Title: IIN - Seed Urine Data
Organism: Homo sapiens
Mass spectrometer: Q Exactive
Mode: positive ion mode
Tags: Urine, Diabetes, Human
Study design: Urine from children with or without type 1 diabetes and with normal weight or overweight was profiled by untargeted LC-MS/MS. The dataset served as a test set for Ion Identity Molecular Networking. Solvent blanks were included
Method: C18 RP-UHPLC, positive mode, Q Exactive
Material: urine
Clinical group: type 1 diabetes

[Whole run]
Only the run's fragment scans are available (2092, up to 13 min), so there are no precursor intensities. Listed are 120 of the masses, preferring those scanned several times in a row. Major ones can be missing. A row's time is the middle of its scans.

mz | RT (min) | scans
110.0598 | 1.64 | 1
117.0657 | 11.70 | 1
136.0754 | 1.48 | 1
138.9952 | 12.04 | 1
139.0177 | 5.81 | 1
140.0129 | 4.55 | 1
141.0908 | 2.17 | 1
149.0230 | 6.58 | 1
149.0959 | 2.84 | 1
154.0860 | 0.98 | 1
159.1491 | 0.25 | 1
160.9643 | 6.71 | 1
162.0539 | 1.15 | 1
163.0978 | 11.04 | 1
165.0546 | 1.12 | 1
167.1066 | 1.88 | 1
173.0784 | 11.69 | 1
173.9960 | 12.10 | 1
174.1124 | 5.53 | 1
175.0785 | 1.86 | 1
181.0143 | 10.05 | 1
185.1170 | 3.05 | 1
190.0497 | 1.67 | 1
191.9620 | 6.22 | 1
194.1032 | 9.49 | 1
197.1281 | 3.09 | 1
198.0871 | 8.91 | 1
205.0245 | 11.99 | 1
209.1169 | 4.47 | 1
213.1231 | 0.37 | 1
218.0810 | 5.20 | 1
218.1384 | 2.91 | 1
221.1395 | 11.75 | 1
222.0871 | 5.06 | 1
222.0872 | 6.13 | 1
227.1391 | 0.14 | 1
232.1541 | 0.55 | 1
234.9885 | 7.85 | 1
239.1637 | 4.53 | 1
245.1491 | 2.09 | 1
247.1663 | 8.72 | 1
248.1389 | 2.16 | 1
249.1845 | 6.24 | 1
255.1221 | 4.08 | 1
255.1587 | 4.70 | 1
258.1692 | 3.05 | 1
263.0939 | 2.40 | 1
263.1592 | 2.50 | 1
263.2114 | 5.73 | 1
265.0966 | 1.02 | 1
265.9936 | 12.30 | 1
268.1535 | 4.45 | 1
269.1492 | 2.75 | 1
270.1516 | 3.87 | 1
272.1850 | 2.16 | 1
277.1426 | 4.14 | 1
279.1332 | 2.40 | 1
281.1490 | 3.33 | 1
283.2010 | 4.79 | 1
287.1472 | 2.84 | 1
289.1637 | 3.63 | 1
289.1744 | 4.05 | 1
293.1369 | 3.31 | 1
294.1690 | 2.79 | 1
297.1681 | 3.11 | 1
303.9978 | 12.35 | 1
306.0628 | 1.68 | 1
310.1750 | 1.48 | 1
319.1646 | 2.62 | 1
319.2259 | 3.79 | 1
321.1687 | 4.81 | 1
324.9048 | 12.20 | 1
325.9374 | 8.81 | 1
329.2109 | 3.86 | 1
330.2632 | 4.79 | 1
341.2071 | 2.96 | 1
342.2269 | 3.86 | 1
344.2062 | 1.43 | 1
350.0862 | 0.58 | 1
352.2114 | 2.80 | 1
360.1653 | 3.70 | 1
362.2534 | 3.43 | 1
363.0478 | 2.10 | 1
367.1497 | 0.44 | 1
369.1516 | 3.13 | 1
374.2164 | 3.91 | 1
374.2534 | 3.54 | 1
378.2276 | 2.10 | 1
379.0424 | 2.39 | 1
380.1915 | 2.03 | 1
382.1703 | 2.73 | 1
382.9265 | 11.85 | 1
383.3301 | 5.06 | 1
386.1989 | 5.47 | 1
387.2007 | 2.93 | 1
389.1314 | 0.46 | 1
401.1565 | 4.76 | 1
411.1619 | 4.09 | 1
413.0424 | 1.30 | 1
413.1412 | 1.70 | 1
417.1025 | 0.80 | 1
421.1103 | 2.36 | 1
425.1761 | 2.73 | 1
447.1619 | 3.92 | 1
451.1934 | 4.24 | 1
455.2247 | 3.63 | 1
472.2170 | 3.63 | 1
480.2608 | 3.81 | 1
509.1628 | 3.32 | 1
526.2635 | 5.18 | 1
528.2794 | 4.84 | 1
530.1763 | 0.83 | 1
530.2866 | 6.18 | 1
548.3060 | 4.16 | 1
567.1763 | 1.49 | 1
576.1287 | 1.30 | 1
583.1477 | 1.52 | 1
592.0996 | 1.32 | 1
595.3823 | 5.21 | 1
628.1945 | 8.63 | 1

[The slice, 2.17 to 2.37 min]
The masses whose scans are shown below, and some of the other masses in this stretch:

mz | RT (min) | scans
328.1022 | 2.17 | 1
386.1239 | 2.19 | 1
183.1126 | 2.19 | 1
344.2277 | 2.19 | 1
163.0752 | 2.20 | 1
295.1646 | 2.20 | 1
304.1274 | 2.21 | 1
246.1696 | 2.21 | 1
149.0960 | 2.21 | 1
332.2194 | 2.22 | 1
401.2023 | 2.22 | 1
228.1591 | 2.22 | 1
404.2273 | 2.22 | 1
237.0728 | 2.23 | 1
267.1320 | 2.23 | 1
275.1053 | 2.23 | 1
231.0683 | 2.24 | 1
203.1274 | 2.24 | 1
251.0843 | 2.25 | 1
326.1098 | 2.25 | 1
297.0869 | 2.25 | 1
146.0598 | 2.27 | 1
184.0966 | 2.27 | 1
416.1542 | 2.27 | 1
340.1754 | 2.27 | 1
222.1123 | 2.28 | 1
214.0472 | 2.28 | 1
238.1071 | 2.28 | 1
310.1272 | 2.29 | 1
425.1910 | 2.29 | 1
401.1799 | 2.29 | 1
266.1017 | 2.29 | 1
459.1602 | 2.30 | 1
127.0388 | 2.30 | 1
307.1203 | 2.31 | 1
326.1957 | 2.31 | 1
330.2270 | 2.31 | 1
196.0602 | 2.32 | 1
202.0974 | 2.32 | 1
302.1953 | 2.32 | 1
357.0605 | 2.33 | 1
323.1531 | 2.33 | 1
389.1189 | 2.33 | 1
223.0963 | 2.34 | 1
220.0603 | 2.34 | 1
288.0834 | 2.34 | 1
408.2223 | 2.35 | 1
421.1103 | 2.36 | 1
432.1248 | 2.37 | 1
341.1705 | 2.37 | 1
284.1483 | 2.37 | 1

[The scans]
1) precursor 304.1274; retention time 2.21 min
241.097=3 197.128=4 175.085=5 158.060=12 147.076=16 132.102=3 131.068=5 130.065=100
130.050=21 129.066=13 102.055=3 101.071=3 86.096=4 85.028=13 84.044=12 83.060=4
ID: [M+H]+ of C15H17N3O4, probably indol-3-ylacetylglutamine, NC(=O)CCC(NC(=O)Cc1c[nH]c2ccccc12)C(=O)O. Class: Carboxylic acids and derivatives.
Candidates for C15H17N3O4 [M+H]+, with the chance of each:
  indol-3-ylacetylglutamine, NC(=O)CCC(NC(=O)Cc1c[nH]c2ccccc12)C(=O)O, p=71%
  something else, p=29%
Peak formulas, by exact mass:
  84.044 C4H6NO+
  85.028 C4H5O2+
  129.066 C5H9N2O2+ (C10H9NO2 lost)
  130.050 C5H8NO3+ from *C(CCC(N)=O)C(=O)O
  130.065 C9H8N+ indolylmethyl (quinolinium)
  147.076 C5H11N2O3+ from *NC(CCC(N)=O)C(=O)O
  158.060 C10H8NO+ from *C(=O)Cc1c[nH]c2ccccc12
  175.085 C10H11N2O+ from *NC(=O)Cc1c[nH]c2ccccc12

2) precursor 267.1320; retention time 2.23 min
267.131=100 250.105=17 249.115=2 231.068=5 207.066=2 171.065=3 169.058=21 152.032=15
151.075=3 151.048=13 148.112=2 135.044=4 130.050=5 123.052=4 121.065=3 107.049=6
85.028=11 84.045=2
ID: Likely hexanoylglutamine, CCCCCC(=O)NC(CCC(N)=O)C(=O)O or a close isomer (C11H20N2O4, [M+Na]+). Class: Carboxylic acids and derivatives.
Candidates for C11H20N2O4 [M+Na]+, with the chance of each:
  hexanoylglutamine, CCCCCC(=O)NC(CCC(N)=O)C(=O)O, p=35%
  isocaproylglutamine, CC(C)CCC(=O)NC(CCC(N)=O)C(=O)O, p=7%
  something else, p=58%
Peak formulas, by exact mass:
  84.045 C4H6NO+ (C7H14NNaO3 lost)
  85.028 C4H5O2+ (C7H15N2NaO2 lost)
  107.049 C7H7O+
  121.065 C8H9O+
  123.052 C4H8N2NaO+ (C7H12O3 lost)
  130.050 C5H8NO3+ (C6H12NNaO lost)
  135.044 C8H7O2+
  148.112 C10H14N+
  151.048 C5H8N2NaO2+ (C6H12O2 lost)
  151.075 C9H11O2+
  152.032 C5H7NNaO3+ (C6H13NO lost)
  169.058 C5H10N2NaO3+ (C6H10O lost)
  250.105 C11H17NNaO4+ (NH3 lost)
  267.131 C11H20N2NaO4+ (precursor)

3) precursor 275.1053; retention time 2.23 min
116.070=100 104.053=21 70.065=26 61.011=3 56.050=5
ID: Ion C11H19N2O4S+, likely [M+H]+ of C11H18N2O4S; structure open. Class: Carboxylic acids and derivatives.
Candidates for C11H18N2O4S [M+H]+, with the chance of each:
  CSCCC(NC=O)C(=O)N1CCCC1C(=O)O (in silico), p=23%
  something else, p=77%
Peak formulas, by exact mass:
  56.050 C3H6N+
  70.065 C4H8N+
  104.053 C4H10NS+ (C7H9NO4 lost)
  116.070 C5H10NO2+ (C6H9NO2S lost)

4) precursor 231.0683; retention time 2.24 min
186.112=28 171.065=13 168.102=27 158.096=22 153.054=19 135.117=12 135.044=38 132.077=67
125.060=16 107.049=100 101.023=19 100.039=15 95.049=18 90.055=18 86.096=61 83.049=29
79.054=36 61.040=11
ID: By mass alone: 153.054 C8H9O3+, 135.117 C10H15+, 125.060 C7H9O2+, 107.049 C7H7O+, 101.023 C4H5O3+, 95.049 C6H7O+, 83.049 C5H7O+, 79.054 C6H7+.

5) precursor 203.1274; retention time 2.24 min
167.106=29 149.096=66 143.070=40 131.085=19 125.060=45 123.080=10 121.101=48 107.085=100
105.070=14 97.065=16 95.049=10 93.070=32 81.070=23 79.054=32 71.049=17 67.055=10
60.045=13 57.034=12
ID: Ion C10H19O4+, likely [M+H]+ of C10H18O4; structure open.
Peak formulas, by exact mass:
  57.034 C3H5O+ (C7H14O3 lost)
  67.055 C5H7+ (C5H12O4 lost)
  71.049 C4H7O+ (C6H12O3 lost)
  79.054 C6H7+
  81.070 C6H9+ (C4H10O4 lost)
  93.070 C7H9+
  95.049 C6H7O+
  97.065 C6H9O+ (C4H10O3 lost)
  105.070 C8H9+
  107.085 C8H11+
  121.101 C9H13+
  123.080 C8H11O+
  125.060 C7H9O2+
  131.085 C10H11+
  143.070 C7H11O3+ (C3H8O lost)
  149.096 C10H13O+ (3 H2O lost)
  167.106 C10H15O2+ (2 H2O lost)

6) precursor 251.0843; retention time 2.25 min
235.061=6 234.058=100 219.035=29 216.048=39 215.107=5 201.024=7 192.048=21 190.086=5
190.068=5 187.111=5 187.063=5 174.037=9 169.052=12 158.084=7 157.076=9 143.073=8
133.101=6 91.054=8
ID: Ion C12H15N2O2S+, likely [M+H]+ of C12H14N2O2S; structure open.
Candidates for C12H14N2O2S [M+H]+, with the chance of each:
  CSc1[nH]c2ccccc2c1CC(N)C(=O)O (in silico), p=18%
  something else, p=82%
Peak formulas, by exact mass:
  91.054 C7H7+ (C5H8N2O2S lost)
  133.101 C10H13+ (C2H2N2O2S lost)
  157.076 C10H9N2+ (C2H6O2S lost)
  169.052 C11H7NO+•
  174.037 C10H8NS+ (C2H7NO2 lost)
  190.068 C11H12NS+ (CH3NO2 lost)
  190.086 C11H12NO2+ (CH3NS lost)
  192.048 C10H10NOS+ (C2H5NO lost)
  216.048 C12H10NOS+ (H2O + NH3 lost)
  219.035 C11H9NO2S+•
  234.058 C12H12NO2S+ (NH3 lost)

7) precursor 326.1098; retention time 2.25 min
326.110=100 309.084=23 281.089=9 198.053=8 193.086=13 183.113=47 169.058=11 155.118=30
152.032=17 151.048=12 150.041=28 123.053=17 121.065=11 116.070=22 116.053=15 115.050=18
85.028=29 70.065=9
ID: Comes out with scan 1, and together they fit one molecule, C15H17N3O4, as [M+H]+ there and [M+Na]+ here. So this ion is probably C15H17N3NaO4+.
Candidates for C15H17N3O4 [M+Na]+, with the chance of each:
  indol-3-ylacetylglutamine, NC(=O)CCC(NC(=O)Cc1c[nH]c2ccccc12)C(=O)O, p=35%
  something else, p=65%
Peak formulas, by exact mass:
  70.065 C4H8N+
  85.028 C4H5O2+
  115.050 C4H7N2O2+
  116.070 C5H10NO2+
  121.065 C8H9O+
  123.053 C4H8N2NaO+
  151.048 C5H8N2NaO2+ (C10H9NO2 lost)
  152.032 C5H7NNaO3+ (C10H10N2O lost)
  169.058 C5H10N2NaO3+ (C10H7NO lost)
  183.113 C9H15N2O2+ (C6H2NNaO2 lost)
  193.086 C11H13O3+ (C4H4N3NaO lost)
  198.053 C10H9NNaO2+ (C5H8N2O2 lost)
  281.089 C14H14N2NaO3+ (CH3NO lost)
  309.084 C15H14N2NaO4+ (NH3 lost)
  326.110 C15H17N3NaO4+ (precursor)

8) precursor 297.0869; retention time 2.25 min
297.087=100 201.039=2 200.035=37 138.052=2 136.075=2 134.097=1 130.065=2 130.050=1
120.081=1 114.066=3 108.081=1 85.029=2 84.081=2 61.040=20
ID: Appears at about the same time as scan 3, and the two masses fit one molecule, C11H18N2O4S, as [M+H]+ there and [M+Na]+ here. That would make the ion C11H18N2NaO4S+.
Peak formulas, by exact mass:
  84.081 C5H10N+
  85.029 C4H5O2+
  130.065 C9H8N+
  136.075 C8H10NO+ (C3H8NNaO3S lost)
  138.052 C5H9NNaO2+ (C6H9NO2S lost)
  200.035 C6H11NNaO3S+ (C5H7NO lost)
  297.087 C11H18N2NaO4S+ (precursor)

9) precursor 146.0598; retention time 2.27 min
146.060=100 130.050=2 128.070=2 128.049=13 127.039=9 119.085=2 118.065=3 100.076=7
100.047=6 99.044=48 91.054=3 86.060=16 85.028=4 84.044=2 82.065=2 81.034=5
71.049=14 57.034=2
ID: Ion formula C9H8NO+; adduct and structure open.

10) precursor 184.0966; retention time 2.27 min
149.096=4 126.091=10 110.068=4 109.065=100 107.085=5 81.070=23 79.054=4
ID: Ion C9H14NO3+, likely [M+H]+ of C9H13NO3; structure open. Class: Carboxylic acids and derivatives.
Peak formulas, by exact mass:
  81.070 C6H9+ (C3H5NO3 lost)
  107.085 C8H11+ (CH3NO3 lost)
  109.065 C7H9O+ (C2H5NO2 lost)
  126.091 C7H12NO+ (C2H2O2 lost)

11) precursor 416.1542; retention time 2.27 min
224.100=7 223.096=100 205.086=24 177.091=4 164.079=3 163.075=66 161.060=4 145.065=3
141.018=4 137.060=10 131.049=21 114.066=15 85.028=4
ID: Ion C18H26NO10+, likely [M+NH4]+ of C18H22O10; structure open. Class: Organooxygen compounds.
Candidates for C18H22O10 [M+NH4]+, with the chance of each:
  COc1cc(CC2CCC(=O)O2)ccc1OC1OC(C(=O)O)C(O)C(O)C1O, p=25%
  COc1ccc(CC2CCC(=O)O2)cc1OC1OC(C(=O)O)C(O)C(O)C1O, p=7%
  something else, p=68%
Peak formulas, by exact mass:
  131.049 C9H7O+
  137.060 C8H9O2+
  163.075 C10H11O2+
  177.091 C11H13O2+
  205.086 C12H13O3+
  223.096 C12H15O4+ (C6H11NO6 lost)

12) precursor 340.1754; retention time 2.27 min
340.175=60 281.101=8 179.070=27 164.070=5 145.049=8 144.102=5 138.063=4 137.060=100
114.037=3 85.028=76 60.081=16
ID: Ion C17H26NO6+, likely [M+H]+ of C17H25NO6; structure open. Class: Fatty Acyls.
Candidates for C17H25NO6 [M+H]+, with the chance of each:
  COc1cc(CCC(=O)OC(CC(=O)[O-])C[N+](C)(C)C)ccc1O (in silico), p=16%
  something else, p=84%
Peak formulas, by exact mass:
  60.081 C3H10N+
  85.028 C4H5O2+
  137.060 C8H9O2+
  144.102 C7H14NO2+ (C10H12O4 lost)
  145.049 C6H9O4+ (C11H17NO2 lost)
  164.070 C9H10NO2+ (C8H16O4 lost)
  179.070 C10H11O3+ (C7H15NO3 lost)
  281.101 C14H17O6+ (C3H9N lost)
  340.175 C17H26NO6+ (precursor)

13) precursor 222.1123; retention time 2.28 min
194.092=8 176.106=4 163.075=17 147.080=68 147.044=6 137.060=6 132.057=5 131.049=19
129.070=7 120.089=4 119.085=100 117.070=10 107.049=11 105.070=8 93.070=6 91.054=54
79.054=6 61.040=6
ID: Ion formula C12H16NO3+; adduct and structure open. Class: Carboxylic acids and derivatives.
Peak formulas, by exact mass:
  79.054 C6H7+ (C6H9NO3 lost)
  91.054 C7H7+ (C5H9NO3 lost)
  93.070 C7H9+ (C5H7NO3 lost)
  105.070 C8H9+ (C4H7NO3 lost)
  107.049 C7H7O+ (C5H9NO2 lost)
  117.070 C9H9+ (C3H7NO3 lost)
  119.085 C9H11+ (C3H5NO3 lost)
  129.070 C10H9+ (C2H7NO3 lost)
  131.049 C9H7O+ (C3H9NO2 lost)
  137.060 C8H9O2+ (C4H7NO lost)
  147.044 C9H7O2+ (C3H9NO lost)
  147.080 C10H11O+ (C2H5NO2 lost)
  163.075 C10H11O2+ (C2H5NO lost)

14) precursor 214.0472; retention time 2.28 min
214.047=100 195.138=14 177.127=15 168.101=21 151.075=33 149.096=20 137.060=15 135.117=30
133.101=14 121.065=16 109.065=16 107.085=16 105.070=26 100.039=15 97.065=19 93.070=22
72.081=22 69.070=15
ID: Ion formula C10H9NNaO3+; adduct and structure open. Another ion of the same compound would help confirm this.

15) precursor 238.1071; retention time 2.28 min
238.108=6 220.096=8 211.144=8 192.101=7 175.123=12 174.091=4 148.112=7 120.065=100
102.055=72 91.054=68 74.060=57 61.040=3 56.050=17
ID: Level 2: C12H15NO4 | [M+H]+ | CC(O)C(NC(=O)Cc1ccccc1)C(=O)O A positional isomer or stereoisomer could give the same spectrum.
Peak formulas, by exact mass:
  56.050 C3H6N+ (C9H10O4 lost)
  74.060 C3H8NO+ (C9H8O3 lost)
  91.054 C7H7+ benzyl/tropylium
  102.055 C4H8NO2+ (C8H8O2 lost)
  120.065 C4H10NO3+ from *NC(C(=O)O)C(C)O
  174.091 C11H12NO+ (CH2O2 + H2O lost)
  192.101 C11H14NO2+ (CH2O2 lost)
  220.096 C12H14NO3+ (H2O lost)
  238.108 C12H16NO4+ (precursor)

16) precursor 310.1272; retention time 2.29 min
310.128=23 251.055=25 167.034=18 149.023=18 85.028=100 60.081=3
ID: Ion formula C15H20NO6+; adduct and structure open.
Peak formulas, by exact mass:
  85.028 C4H5O2+
  149.023 C8H5O3+ (C7H15NO3 lost)
  167.034 C8H7O4+ (C7H13NO2 lost)
  251.055 C12H11O6+ (C3H9N lost)
  310.128 C15H20NO6+ (precursor)

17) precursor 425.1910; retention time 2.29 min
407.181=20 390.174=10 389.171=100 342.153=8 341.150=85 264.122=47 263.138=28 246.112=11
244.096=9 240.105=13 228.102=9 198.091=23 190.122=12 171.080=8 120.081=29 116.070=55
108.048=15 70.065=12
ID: Ion C20H29N2O8+, likely [M+H]+ of C20H28N2O8; structure open. Class: Carboxylic acids and derivatives.
Candidates for C20H28N2O8 [M+H]+, with the chance of each:
  O=C(CNC(Cc1ccccc1)C(=O)N1CCCC1C(=O)O)C(O)C(O)C(O)CO (in silico), p=13%
  O=C(O)C1CCCN1C(=O)C(Cc1ccccc1)NCC1(O)OC(CO)C(O)C1O (in silico), p=4%
  something else, p=83%
Peak formulas, by exact mass:
  70.065 C4H8N+
  116.070 C5H10NO2+
  120.081 C8H10N+
  171.080 C12H11O+
  190.122 C12H16NO+
  198.091 C13H12NO+
  228.102 C14H14NO2+ (C6H15NO6 lost)
  244.096 C14H14NO3+ (C6H15NO5 lost)
  246.112 C14H16NO3+ (C6H13NO5 lost)
  263.138 C14H19N2O3+ (C6H10O5 lost)
  264.122 C14H18NO4+ (C6H11NO4 lost)
  341.150 C19H21N2O4+
  389.171 C20H25N2O6+ (2 H2O lost)
  407.181 C20H27N2O7+ (H2O lost)

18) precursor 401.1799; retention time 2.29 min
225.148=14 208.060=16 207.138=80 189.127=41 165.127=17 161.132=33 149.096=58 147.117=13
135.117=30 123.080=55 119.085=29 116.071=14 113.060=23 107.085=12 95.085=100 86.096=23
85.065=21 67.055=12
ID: Neutral losses: C6H8O6 to 225.148. By mass alone: 165.127 C11H17O+, 161.132 C12H17+, 149.096 C10H13O+, 147.117 C11H15+, 135.117 C10H15+, 123.080 C8H11O+, 119.085 C9H11+, 116.071 C5H10NO2+, 113.060 C6H9O2+, 107.085 C8H11+, 95.085 C7H11+, 86.096 C5H12N+, 85.065 C5H9O+, 67.055 C5H7+. Possible markers: 86.096 (leucine or isoleucine immonium).

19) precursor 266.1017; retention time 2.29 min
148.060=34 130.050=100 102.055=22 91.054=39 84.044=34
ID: Level 2: N-Phenylacetylglutamic acid | C13H15NO5 | [M+H]+ | O=C(O)CCC(NC(=O)Cc1ccccc1)C(=O)O. Class: Organic acids and derivatives / Carboxylic acids and derivatives.
Peak formulas, by exact mass:
  84.044 C4H6NO+ (C9H10O4 lost)
  91.054 C7H7+ benzyl/tropylium
  102.055 C4H8NO2+ (C9H8O3 lost)
  130.050 C5H8NO3+ (C8H8O2 lost)
  148.060 C5H10NO4+ from *NC(CCC(=O)O)C(=O)O

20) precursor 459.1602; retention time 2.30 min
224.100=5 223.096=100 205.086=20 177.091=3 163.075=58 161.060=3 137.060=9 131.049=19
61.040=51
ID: Candidate ion formulas, none certain: C19H27N2O11+, score 0.83. If right, neutral C19H26N2O11, [M+H]+. If C19H27N2O11+: assigned product ions: 223.096 C12H15O4+, 205.086 C12H13O3+, 163.075 C10H11O2+, 137.060 C8H9O2+, 131.049 C9H7O+.

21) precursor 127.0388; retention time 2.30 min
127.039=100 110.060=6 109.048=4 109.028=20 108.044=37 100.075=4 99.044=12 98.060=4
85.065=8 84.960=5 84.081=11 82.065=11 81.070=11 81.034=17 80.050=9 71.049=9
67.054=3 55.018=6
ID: Neutral losses: H2O to 109.028, CO to 99.044, CH2O2 to 81.034. By mass alone: 109.028 C6H5O2+, 99.044 C5H7O2+, 81.034 C5H5O+, 71.049 C4H7O+, 67.054 C5H7+, 55.018 C3H3O+.

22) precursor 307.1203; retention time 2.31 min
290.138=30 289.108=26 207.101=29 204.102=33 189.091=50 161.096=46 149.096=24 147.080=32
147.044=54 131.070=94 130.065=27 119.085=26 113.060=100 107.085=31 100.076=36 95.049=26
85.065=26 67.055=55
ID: By mass alone: 149.096 C10H13O+, 130.065 C9H8N+, 119.085 C9H11+, 113.060 C6H9O2+, 107.085 C8H11+, 100.076 C5H10NO+, 95.049 C6H7O+, 85.065 C5H9O+, 67.055 C5H7+. Possible markers: 130.065 (indole methylene). Candidate ion formulas, none certain: C15H20N2O3P+, score 0.12.

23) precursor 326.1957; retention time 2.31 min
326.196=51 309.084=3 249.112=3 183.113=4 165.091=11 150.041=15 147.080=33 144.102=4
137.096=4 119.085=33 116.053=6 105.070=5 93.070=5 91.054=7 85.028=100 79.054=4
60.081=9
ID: [M+H]+ of CAR 10:3;O, C17H27NO5 (rule-based lipid annotation).
Peak formulas, by exact mass:
  60.081 C3H10N+
  79.054 C6H7+
  85.028 C4H5O2+
  91.054 C7H7+
  93.070 C7H9+
  105.070 C8H9+
  119.085 C9H11+
  144.102 C7H14NO2+ (C10H14O3 lost)
  147.080 C10H11O+ (C7H17NO4 lost)
  150.041 C4H8NO5+ (C13H20 lost)
  165.091 C10H13O2+ (C7H15NO3 lost)
  326.196 C17H28NO5+ (precursor)

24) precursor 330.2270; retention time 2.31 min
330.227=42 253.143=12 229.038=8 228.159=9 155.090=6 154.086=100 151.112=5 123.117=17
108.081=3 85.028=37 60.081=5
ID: Ion formula C17H32NO5+; adduct and structure open. Class: Fatty Acyls.
Peak formulas, by exact mass:
  60.081 C3H10N+
  85.028 C4H5O2+
  123.117 C9H15+
  151.112 C10H15O+ (C7H17NO4 lost)
  154.086 C8H12NO2+ (C9H20O3 lost)
  228.159 C12H22NO3+ (C5H10O2 lost)
  253.143 C14H21O4+
  330.227 C17H32NO5+ (precursor)

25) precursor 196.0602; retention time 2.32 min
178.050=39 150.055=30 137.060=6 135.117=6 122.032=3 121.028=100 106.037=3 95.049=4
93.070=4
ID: Ion formula C9H10NO4+; adduct and structure open. This scan alone may not settle the call.
Peak formulas, by exact mass:
  93.070 C7H9+ (C2HNO4 lost)
  121.028 C7H5O2+ (C2H5NO2 lost)
  137.060 C8H9O2+ (CHNO2 lost)
  150.055 C8H8NO2+ (CH2O2 lost)
  178.050 C9H8NO3+ (H2O lost)

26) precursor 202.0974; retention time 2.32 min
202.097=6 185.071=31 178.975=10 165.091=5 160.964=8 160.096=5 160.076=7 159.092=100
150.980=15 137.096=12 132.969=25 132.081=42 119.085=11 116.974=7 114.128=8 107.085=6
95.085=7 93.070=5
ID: Ion formula probably C11H12N3O+.
Peak formulas, by exact mass:
  93.070 C7H9+ (C4H3N3O lost)
  107.085 C8H11+ (C3HN3O lost)
  119.085 C9H11+ (C2HN3O lost)
  132.081 C9H10N+ (C2H2N2O lost)
  159.092 C10H11N2+ (HNCO lost)
  160.076 C10H10NO+ (CH2N2 lost)
  185.071 C11H9N2O+ (NH3 lost)
  202.097 C11H12N3O+ (precursor)

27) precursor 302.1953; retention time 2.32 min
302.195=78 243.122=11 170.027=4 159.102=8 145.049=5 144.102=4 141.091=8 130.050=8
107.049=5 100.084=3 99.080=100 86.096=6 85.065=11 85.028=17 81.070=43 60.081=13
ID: Ion C15H28NO5+, likely [M+H]+ of C15H27NO5; structure open.
Candidates for C15H27NO5 [M+H]+, with the chance of each:
  CC1CCCC(CC(=O)OC(CC(=O)[O-])C[N+](C)(C)C)O1 (in silico), p=12%
  CCC1CCC(CC(=O)OC(CC(=O)[O-])C[N+](C)(C)C)O1 (in silico), p=3%
  something else, p=85%
Peak formulas, by exact mass:
  60.081 C3H10N+
  81.070 C6H9+
  85.028 C4H5O2+
  85.065 C5H9O+
  86.096 C5H12N+
  99.080 C6H11O+
  107.049 C7H7O+
  130.050 C5H8NO3+ (C10H20O2 lost)
  141.091 C8H13O2+ (C7H15NO3 lost)
  144.102 C7H14NO2+ (C8H14O3 lost)
  145.049 C6H9O4+ (C9H19NO lost)
  159.102 C8H15O3+ (C7H13NO2 lost)
  243.122 C12H19O5+ (C3H9N lost)
  302.195 C15H28NO5+ (precursor)

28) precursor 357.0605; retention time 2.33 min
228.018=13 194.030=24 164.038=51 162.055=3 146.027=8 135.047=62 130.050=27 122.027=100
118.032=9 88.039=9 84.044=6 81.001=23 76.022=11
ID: Ion C11H21N2O5S3+, likely [M+H]+ of C11H20N2O5S3; structure open. Class: Carboxylic acids and derivatives.
Candidates for C11H20N2O5S3 [M+H]+, with the chance of each:
  CC(=O)NC(CSC(=S)NCCCCS(C)(=O)=O)C(=O)O (in silico), p=16%
  something else, p=84%
Peak formulas, by exact mass:
  76.022 C2H6NS+
  81.001 CH5O2S+
  84.044 C4H6NO+
  88.039 C3H6NO2+
  118.032 C4H8NOS+
  122.027 C3H8NO2S+
  130.050 C5H8NO3+
  135.047 C5H11O2S+
  146.027 C5H8NO2S+
  164.038 C5H10NO3S+ (C6H11NO2S2 lost)
  194.030 C6H12NO2S2+ (C5H9NO3S lost)
  228.018 C6H14NO2S3+ (C5H7NO3 lost)

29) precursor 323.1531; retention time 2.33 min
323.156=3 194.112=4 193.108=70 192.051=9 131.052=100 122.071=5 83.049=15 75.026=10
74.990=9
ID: By mass alone: 122.071 C6H8N3+, 83.049 C5H7O+. Candidate ion formulas, none certain: C15H23N4O2S+, score 0.28.

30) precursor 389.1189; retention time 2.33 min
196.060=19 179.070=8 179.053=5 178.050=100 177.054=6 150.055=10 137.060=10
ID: Ion C15H21N2O10+, likely [M+NH4]+ of C15H17NO10; structure open. Class: Organooxygen compounds.
Candidates for C15H17NO10 [M+NH4]+, with the chance of each:
  COc1ccc2c(c1)OC(OC1OC(C(=O)O)C(O)C(O)C1O)C(=O)N2, p=50%
  Cc1ccc2c(c1)OC(OC1OC(C(=O)O)C(O)C(O)C1O)C(=O)N2O (in silico), p=3%
  something else, p=47%
Peak formulas, by exact mass:
  137.060 C8H9O2+
  150.055 C8H8NO2+
  177.054 C10H9O3+
  178.050 C9H8NO3+
  179.070 C10H11O3+
  196.060 C9H10NO4+ (C6H11NO6 lost)

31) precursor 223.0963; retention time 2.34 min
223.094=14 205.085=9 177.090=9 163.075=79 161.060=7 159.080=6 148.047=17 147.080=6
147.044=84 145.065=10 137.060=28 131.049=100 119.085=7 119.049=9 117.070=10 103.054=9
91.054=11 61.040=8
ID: Ion formula C12H15O4+; adduct and structure open.
Peak formulas, by exact mass:
  91.054 C7H7+ (C5H8O4 lost)
  103.054 C8H7+ (C4H8O4 lost)
  117.070 C9H9+ (C3H6O4 lost)
  119.049 C8H7O+ (C4H8O3 lost)
  119.085 C9H11+ (C3H4O4 lost)
  131.049 C9H7O+ (C3H8O3 lost)
  137.060 C8H9O2+ (C4H6O2 lost)
  145.065 C10H9O+ (C2H6O3 lost)
  147.044 C9H7O2+ (C3H8O2 lost)
  147.080 C10H11O+ (C2H4O3 lost)
  159.080 C11H11O+ (CH2O2 + H2O lost)
  161.060 C10H9O2+ (C2H6O2 lost)
  163.075 C10H11O2+ (C2H4O2 lost)
  177.090 C11H13O2+ (CH2O2 lost)
  205.085 C12H13O3+ (H2O lost)
  223.094 C12H15O4+ (precursor)

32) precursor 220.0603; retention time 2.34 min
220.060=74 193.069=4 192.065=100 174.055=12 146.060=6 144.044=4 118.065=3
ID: [M+H]+ of C11H9NO4; best candidate, uncertain: 4-hydroxy-8-methoxyquinoline-2-carboxylic acid, COc1cccc2c(O)cc(C(=O)O)nc12. Class: Quinolines and derivatives.
Candidates for C11H9NO4 [M+H]+, with the chance of each:
  4-hydroxy-8-methoxyquinoline-2-carboxylic acid, COc1cccc2c(O)cc(C(=O)O)nc12, p=56%
  something else, p=44%
Peak formulas, by exact mass:
  144.044 C9H6NO+ (C2H4O3 lost)
  146.060 C9H8NO+ (C2H2O3 lost)
  174.055 C10H8NO2+ (CH2O2 lost)
  192.065 C10H10NO3+ (CO lost)
  220.060 C11H10NO4+ (precursor)

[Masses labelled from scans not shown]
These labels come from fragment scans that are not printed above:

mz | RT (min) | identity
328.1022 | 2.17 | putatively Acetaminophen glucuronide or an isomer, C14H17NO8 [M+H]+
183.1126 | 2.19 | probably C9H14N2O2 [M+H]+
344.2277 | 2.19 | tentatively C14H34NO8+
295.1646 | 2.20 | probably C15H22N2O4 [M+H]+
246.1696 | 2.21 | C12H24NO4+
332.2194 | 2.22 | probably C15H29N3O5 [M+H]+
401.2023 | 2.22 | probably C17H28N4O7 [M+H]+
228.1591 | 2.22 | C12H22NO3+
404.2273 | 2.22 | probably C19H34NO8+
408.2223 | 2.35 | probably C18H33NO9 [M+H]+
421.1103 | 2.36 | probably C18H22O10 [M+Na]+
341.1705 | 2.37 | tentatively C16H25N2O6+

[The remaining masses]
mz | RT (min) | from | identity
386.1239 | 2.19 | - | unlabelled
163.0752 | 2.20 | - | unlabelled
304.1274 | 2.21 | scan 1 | likely indol-3-ylacetylglutamine, C15H17N3O4 [M+H]+
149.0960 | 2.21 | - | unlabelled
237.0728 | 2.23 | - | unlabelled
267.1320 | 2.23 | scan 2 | likely hexanoylglutamine or an isomer, C11H20N2O4 [M+Na]+
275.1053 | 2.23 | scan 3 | probably C11H18N2O4S [M+H]+
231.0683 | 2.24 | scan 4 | unlabelled
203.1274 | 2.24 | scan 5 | probably C10H18O4 [M+H]+
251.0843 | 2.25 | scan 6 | probably C12H14N2O2S [M+H]+
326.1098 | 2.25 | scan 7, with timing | probably [M+Na]+ of the molecule that gives 304.1274 (likely indol-3-ylacetylglutamine)
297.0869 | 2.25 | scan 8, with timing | probably [M+Na]+ of the molecule that gives 275.1053 (C11H18N2O4S)
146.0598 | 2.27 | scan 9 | probably C9H8NO+
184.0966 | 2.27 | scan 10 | probably C9H13NO3 [M+H]+
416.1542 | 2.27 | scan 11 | probably C18H22O10 [M+NH4]+
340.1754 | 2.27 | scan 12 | probably C17H25NO6 [M+H]+
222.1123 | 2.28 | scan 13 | C12H16NO3+
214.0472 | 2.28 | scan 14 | probably C10H9NNaO3+
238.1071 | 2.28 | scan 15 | putatively CC(O)C(NC(=O)Cc1ccccc1)C(=O)O, C12H15NO4 [M+H]+
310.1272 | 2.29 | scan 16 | C15H20NO6+
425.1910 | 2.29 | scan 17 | probably C20H28N2O8 [M+H]+
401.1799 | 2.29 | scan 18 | unlabelled
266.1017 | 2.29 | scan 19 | putatively N-Phenylacetylglutamic acid, C13H15NO5 [M+H]+
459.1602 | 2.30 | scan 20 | unlabelled
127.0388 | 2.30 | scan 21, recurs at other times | unlabelled (perhaps background, or a peak's tail)
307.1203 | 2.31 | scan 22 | unlabelled
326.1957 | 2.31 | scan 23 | CAR 10:3;O, C17H27NO5 [M+H]+
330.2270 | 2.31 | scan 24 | C17H32NO5+
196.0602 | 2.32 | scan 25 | probably C9H10NO4+
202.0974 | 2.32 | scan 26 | tentatively C11H12N3O+
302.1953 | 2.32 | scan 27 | probably C15H27NO5 [M+H]+
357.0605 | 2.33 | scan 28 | probably C11H20N2O5S3 [M+H]+
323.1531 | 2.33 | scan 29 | unlabelled
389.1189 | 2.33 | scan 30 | probably C15H17NO10 [M+NH4]+
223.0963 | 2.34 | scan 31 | C12H15O4+
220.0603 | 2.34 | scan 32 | tentatively 4-hydroxy-8-methoxyquinoline-2-carboxylic acid, C11H9NO4 [M+H]+
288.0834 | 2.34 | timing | probably [M+Na]+ of the molecule that gives 266.1017 (putatively N-Phenylacetylglutamic acid)
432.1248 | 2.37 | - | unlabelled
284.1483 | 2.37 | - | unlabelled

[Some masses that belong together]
- At 2.21 min, 2 masses probably come from one molecule, likely indol-3-ylacetylglutamine (C15H17N3O4): 304.1274 [M+H]+ and 326.1098 [M+Na]+.
- At 2.23 min, 2 masses probably come from one molecule, C11H18N2O4S: 275.1053 [M+H]+ and 297.0869 [M+Na]+.
- At 2.29 min, 2 masses probably come from one molecule, putatively N-Phenylacetylglutamic acid (C13H15NO5): 266.1017 [M+H]+ and 288.0834 [M+Na]+.